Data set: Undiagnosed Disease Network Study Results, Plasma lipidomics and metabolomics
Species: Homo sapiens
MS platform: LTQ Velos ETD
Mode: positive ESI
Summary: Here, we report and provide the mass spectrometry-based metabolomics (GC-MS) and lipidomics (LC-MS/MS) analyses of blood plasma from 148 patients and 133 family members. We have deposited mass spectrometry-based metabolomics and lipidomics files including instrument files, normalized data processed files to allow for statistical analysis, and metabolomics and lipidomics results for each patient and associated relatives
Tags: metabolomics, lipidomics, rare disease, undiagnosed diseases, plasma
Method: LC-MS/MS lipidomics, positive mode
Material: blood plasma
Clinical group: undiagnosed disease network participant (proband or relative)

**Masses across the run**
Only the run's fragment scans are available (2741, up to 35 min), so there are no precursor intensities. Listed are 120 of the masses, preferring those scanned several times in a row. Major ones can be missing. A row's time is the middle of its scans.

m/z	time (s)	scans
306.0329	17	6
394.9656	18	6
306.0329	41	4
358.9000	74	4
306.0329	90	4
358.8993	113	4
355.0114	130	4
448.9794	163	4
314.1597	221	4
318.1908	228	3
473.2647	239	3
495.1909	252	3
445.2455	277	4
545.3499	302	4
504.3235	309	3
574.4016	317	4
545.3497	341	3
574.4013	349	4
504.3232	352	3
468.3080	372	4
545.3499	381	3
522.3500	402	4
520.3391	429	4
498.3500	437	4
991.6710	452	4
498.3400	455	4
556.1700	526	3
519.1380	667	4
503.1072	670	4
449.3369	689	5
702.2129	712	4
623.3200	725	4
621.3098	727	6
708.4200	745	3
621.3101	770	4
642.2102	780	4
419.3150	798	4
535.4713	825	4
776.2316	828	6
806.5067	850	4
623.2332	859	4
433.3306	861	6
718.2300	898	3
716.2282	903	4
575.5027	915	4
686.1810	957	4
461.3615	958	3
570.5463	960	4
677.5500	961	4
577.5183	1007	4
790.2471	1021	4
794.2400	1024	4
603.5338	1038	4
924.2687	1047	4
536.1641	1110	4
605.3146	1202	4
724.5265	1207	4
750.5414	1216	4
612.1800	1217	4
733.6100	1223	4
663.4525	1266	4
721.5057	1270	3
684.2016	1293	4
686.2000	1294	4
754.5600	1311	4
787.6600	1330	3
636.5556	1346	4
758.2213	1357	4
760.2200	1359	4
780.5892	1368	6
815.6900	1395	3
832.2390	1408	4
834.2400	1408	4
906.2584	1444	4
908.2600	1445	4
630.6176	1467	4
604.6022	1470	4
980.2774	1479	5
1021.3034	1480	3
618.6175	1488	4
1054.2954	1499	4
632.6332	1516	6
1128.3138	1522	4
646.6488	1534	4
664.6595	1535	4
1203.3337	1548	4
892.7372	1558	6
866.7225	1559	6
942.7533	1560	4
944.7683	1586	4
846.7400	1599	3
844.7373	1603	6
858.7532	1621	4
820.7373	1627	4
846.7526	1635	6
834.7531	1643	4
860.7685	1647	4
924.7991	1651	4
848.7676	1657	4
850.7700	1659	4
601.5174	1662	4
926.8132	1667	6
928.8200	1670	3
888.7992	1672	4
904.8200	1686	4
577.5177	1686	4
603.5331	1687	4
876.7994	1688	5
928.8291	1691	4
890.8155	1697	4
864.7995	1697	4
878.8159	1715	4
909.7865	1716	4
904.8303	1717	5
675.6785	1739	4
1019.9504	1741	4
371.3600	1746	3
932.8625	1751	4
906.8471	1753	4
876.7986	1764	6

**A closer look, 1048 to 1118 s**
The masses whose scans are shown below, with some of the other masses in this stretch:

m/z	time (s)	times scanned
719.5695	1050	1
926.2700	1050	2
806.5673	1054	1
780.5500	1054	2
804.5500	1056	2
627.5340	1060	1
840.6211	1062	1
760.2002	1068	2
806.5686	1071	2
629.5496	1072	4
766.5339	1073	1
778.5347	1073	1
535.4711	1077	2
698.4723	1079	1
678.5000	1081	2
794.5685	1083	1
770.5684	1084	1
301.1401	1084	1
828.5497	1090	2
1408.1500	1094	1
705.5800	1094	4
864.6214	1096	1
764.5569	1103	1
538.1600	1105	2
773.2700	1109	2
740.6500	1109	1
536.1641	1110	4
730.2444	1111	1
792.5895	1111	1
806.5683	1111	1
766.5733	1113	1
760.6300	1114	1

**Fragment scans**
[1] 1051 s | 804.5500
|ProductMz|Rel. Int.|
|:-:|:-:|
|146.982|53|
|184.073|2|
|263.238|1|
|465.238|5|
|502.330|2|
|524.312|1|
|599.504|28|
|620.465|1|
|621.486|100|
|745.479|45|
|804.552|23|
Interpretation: Likely formula C44H80NO8P ([M+Na]+, ion C44H80NNaO8P+). Estimated probability 0.95. Likely class: Glycerophospholipids.
Peak assignments:
  m/z 146.982 C2H5NaO4P+
  m/z 465.238 C23H39NaO6P+
  m/z 745.479 C41H71NaO8P+
  m/z 804.552 precursor

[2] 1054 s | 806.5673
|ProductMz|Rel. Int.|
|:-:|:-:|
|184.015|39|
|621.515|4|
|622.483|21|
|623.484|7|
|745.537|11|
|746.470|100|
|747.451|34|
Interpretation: Best ion formula, uncertain: C46H81NO8P+. This scan alone may not settle the call. Some main peaks are unassigned, so the spectrum may be mixed.

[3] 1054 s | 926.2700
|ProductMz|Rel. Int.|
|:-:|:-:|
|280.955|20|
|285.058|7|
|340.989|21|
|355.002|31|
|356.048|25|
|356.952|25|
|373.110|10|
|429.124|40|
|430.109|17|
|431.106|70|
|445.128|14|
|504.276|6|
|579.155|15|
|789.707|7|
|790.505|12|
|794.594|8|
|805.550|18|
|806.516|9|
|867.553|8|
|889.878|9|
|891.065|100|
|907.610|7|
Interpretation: Likely siloxane background ion. This scan alone may not settle the call. Estimated probability 0.91.

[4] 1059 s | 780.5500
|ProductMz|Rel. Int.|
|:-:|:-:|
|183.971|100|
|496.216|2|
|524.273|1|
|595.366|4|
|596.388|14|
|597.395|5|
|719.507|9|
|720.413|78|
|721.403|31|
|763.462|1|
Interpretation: Best ion formula, uncertain: C44H79NO8P+. Some main peaks are unassigned, so the spectrum may be mixed.

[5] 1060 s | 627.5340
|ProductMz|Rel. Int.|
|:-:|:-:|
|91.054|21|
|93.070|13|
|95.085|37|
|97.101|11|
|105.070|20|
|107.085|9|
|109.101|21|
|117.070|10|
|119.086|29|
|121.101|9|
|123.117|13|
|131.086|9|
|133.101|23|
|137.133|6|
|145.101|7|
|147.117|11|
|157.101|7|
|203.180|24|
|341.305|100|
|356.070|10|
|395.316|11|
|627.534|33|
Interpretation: Best ion formula, uncertain: C41H71O4+.
Peak assignments:
  m/z 91.054 C7H7+
  m/z 93.070 C7H9+
  m/z 95.085 C7H11+
  m/z 97.101 C7H13+
  m/z 105.070 C8H9+
  m/z 107.085 C8H11+
  m/z 109.101 C8H13+
  m/z 117.070 C9H9+
  m/z 119.086 C9H11+
  m/z 121.101 C9H13+
  m/z 123.117 C9H15+
  m/z 131.086 C10H11+
  m/z 133.101 C10H13+
  m/z 137.133 C10H17+
  m/z 145.101 C11H13+
  m/z 147.117 C11H15+
  m/z 157.101 C12H13+
  m/z 203.180 C15H23+
  m/z 341.305 C21H41O3+
  m/z 395.316 C24H43O4+
  m/z 627.534 precursor

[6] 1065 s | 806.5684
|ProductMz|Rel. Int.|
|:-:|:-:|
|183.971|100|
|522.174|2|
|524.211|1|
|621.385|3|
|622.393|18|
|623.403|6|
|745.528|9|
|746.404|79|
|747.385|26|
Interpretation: Best ion formula, uncertain: C46H81NO8P+. This scan alone may not settle the call. Some main peaks are unassigned, so the spectrum may be mixed.

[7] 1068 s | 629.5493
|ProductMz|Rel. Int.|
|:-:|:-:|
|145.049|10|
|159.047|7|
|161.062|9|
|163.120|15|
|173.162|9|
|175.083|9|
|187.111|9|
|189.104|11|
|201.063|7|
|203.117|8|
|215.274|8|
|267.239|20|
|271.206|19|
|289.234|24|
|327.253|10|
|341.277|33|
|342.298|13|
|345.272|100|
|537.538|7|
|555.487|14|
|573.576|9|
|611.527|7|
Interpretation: Best ion formula, uncertain: C41H73O4+. Some main peaks are unassigned, so the spectrum may be mixed.

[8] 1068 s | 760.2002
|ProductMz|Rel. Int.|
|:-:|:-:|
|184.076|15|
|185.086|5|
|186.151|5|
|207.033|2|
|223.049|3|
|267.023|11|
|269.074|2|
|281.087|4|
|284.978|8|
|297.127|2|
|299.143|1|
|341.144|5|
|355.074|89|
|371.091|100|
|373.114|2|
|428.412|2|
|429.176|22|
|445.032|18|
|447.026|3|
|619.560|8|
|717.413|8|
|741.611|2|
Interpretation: Likely siloxane background ion. This scan alone may not settle the call. Estimated probability 0.93.

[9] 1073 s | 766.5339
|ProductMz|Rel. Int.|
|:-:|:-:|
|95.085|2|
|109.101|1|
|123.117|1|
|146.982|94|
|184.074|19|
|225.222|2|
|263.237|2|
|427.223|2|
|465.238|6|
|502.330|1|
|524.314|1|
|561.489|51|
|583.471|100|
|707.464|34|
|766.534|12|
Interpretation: Likely formula C41H78NO8P ([M+Na]+, ion C41H78NNaO8P+). Estimated probability 0.99.
Peak assignments:
  m/z 146.982 C2H5NaO4P+
  m/z 465.238 C23H39NaO6P+
  m/z 561.489 C36H65O4+
  m/z 707.464 C38H69NaO8P+
  m/z 766.534 precursor

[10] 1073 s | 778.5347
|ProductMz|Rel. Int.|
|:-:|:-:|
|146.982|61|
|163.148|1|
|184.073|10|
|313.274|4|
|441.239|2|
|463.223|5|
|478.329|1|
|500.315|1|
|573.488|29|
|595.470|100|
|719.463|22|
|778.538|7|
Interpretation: Best ion formula, uncertain: C42H78NNaO8P+. Estimated probability 0.51.
Peak assignments:
  m/z 146.982 C2H5NaO4P+
  m/z 463.223 C23H37NaO6P+
  m/z 573.488 C37H65O4+
  m/z 719.463 C39H69NaO8P+
  m/z 778.538 precursor

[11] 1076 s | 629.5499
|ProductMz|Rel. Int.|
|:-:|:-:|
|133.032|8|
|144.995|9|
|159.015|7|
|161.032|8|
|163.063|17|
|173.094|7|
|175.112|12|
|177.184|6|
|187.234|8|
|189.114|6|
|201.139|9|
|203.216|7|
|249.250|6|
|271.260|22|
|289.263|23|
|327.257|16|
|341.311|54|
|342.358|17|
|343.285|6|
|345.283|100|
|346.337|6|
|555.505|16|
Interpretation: Best ion formula, uncertain: C41H73O4+. This scan alone may not settle the call. Some main peaks are unassigned, so the spectrum may be mixed.

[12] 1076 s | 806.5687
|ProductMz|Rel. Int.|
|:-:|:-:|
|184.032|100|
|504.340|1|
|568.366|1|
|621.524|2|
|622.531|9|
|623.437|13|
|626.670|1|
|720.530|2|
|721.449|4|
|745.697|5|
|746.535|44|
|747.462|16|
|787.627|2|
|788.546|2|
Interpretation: Best ion formula, uncertain: C46H81NO8P+. This scan alone may not settle the call.

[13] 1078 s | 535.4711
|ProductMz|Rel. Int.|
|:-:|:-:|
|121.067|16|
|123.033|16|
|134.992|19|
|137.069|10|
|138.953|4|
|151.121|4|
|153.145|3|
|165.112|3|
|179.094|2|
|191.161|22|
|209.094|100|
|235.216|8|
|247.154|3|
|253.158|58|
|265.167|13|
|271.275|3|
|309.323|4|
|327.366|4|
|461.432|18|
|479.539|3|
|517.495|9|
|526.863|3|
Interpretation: Composition C34H63O4+; not identified further. This scan alone may not settle the call. Some main peaks are unassigned, so the spectrum may be mixed.

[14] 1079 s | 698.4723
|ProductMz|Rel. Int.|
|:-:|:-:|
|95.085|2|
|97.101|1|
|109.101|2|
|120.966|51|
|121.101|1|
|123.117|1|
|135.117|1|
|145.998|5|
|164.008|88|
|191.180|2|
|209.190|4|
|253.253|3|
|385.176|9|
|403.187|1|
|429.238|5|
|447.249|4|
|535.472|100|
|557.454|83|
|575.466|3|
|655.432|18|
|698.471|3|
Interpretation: Likely formula C36H70NO8P ([M+Na]+, ion C36H70NNaO8P+). Estimated probability 0.99. Likely class: Glycerophospholipids.
Peak assignments:
  m/z 145.998 C2H6NNaO3P+
  m/z 164.008 C2H8NNaO4P+
  m/z 209.190 C14H25O+
  m/z 385.176 C17H31NaO6P+
  m/z 429.238 C20H39NaO6P+
  m/z 535.472 C34H63O4+
  m/z 557.454 C34H62NaO4+
  m/z 655.432 C34H65NaO8P+
  m/z 698.471 precursor

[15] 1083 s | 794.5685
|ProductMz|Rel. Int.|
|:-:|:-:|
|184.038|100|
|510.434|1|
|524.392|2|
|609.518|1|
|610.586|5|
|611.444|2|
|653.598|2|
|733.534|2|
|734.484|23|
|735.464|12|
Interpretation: Best ion formula, uncertain: C45H81NO8P+.
Peak assignments:
  m/z 184.038 C4H11NO5P+

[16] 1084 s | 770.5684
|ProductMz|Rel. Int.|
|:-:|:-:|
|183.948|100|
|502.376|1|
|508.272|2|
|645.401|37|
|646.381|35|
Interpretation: Best ion formula, uncertain: C43H81NO8P+. Some main peaks are unassigned, so the spectrum may be mixed.

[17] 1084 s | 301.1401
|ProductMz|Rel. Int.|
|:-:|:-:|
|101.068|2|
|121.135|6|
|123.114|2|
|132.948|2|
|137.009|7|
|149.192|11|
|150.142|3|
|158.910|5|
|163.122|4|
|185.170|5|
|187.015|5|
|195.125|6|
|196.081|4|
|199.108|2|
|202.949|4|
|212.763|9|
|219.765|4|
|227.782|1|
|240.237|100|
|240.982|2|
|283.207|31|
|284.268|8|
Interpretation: Best ion formula, uncertain: C16H22NaO4+. This scan alone may not settle the call. Some main peaks are unassigned, so the spectrum may be mixed.

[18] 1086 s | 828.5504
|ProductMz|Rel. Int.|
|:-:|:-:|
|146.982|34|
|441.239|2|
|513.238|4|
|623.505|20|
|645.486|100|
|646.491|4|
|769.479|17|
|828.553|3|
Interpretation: Likely formula C46H80NO8P ([M+Na]+, ion C46H80NNaO8P+). Estimated probability 0.98.
Peak assignments:
  m/z 146.982 C2H5NaO4P+
  m/z 513.238 C27H39NaO6P+
  m/z 623.505 C41H67O4+
  m/z 769.479 C43H71NaO8P+
  m/z 828.553 precursor

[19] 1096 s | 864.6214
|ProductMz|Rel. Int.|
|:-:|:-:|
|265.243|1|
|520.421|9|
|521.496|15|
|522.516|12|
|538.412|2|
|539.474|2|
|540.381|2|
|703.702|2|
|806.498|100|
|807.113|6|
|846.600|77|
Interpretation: Best ion formula, uncertain: C46H88NO13+. What was isolated is the M+2 isotope of that ion.

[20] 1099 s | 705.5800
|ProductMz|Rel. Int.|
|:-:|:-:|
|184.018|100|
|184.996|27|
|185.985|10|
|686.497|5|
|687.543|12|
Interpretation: Best ion formula, uncertain: C40H82O7P+. This scan alone may not settle the call. Some main peaks are unassigned, so the spectrum may be mixed.

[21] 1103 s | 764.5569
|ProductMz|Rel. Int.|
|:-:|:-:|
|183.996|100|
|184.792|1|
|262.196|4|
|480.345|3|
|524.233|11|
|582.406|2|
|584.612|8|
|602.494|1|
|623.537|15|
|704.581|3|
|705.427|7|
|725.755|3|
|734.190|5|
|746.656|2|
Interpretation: Best ion formula, uncertain: C44H79NO7P+.

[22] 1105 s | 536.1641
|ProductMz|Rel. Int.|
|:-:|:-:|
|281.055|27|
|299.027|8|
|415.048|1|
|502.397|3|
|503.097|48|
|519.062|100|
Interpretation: Likely siloxane background ion. This scan alone may not settle the call. Estimated probability 0.93.

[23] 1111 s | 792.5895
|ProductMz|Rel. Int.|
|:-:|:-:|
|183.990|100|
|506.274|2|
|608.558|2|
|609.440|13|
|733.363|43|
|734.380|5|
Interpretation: Best ion formula, uncertain: C46H83NO7P+. Some main peaks are unassigned, so the spectrum may be mixed.

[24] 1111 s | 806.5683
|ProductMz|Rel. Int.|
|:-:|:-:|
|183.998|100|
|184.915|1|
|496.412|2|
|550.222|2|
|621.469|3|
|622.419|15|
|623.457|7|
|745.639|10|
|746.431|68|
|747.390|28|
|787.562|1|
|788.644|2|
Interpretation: Best ion formula, uncertain: C46H81NO8P+. This scan alone may not settle the call. Some main peaks are unassigned, so the spectrum may be mixed.

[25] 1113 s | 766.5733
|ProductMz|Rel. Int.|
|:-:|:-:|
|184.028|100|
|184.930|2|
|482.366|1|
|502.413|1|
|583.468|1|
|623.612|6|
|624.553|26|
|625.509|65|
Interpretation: Best ion formula, uncertain: C44H81NO7P+. Estimated probability 0.60.
Peak assignments:
  m/z 184.028 C8H9O3P+•

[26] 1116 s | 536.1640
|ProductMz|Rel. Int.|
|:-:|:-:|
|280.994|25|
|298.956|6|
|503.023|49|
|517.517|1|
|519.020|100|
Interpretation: Likely siloxane background ion. This scan alone may not settle the call. Estimated probability 0.93.

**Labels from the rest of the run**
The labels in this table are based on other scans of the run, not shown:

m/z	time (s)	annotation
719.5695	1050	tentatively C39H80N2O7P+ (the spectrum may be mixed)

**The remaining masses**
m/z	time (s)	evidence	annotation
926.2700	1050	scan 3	probably a siloxane background ion
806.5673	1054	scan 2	tentatively C46H81NO8P+ (the spectrum may be mixed)
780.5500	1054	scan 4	tentatively C44H79NO8P+ (the spectrum may be mixed)
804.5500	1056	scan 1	probably C44H80NO8P [M+Na]+
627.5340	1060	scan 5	tentatively C41H71O4+
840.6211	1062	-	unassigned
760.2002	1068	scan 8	probably a siloxane background ion
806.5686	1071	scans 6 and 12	tentatively C46H81NO8P+ (the spectrum may be mixed)
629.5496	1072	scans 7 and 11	tentatively C41H73O4+ (the spectrum may be mixed)
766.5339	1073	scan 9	probably C41H78NO8P [M+Na]+
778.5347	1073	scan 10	tentatively C42H78NNaO8P+
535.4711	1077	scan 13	probably C34H63O4+ (the spectrum may be mixed)
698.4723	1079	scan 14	probably C36H70NO8P [M+Na]+
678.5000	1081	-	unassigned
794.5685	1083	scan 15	tentatively C45H81NO8P+
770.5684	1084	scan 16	tentatively C43H81NO8P+ (the spectrum may be mixed)
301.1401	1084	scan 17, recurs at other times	tentatively C16H22NaO4+ (the spectrum may be mixed) (perhaps background, or a peak's tail)
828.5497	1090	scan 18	probably C46H80NO8P [M+Na]+
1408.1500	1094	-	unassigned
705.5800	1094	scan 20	tentatively C40H82O7P+ (the spectrum may be mixed)
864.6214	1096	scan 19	perhaps an isotope peak of C46H88NO13+
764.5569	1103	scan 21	tentatively C44H79NO7P+
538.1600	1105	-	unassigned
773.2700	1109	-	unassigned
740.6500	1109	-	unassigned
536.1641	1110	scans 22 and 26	probably a siloxane background ion
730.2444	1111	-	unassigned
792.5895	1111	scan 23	tentatively C46H83NO7P+ (the spectrum may be mixed)
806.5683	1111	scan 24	tentatively C46H81NO8P+ (the spectrum may be mixed)
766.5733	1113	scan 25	tentatively C44H81NO7P+
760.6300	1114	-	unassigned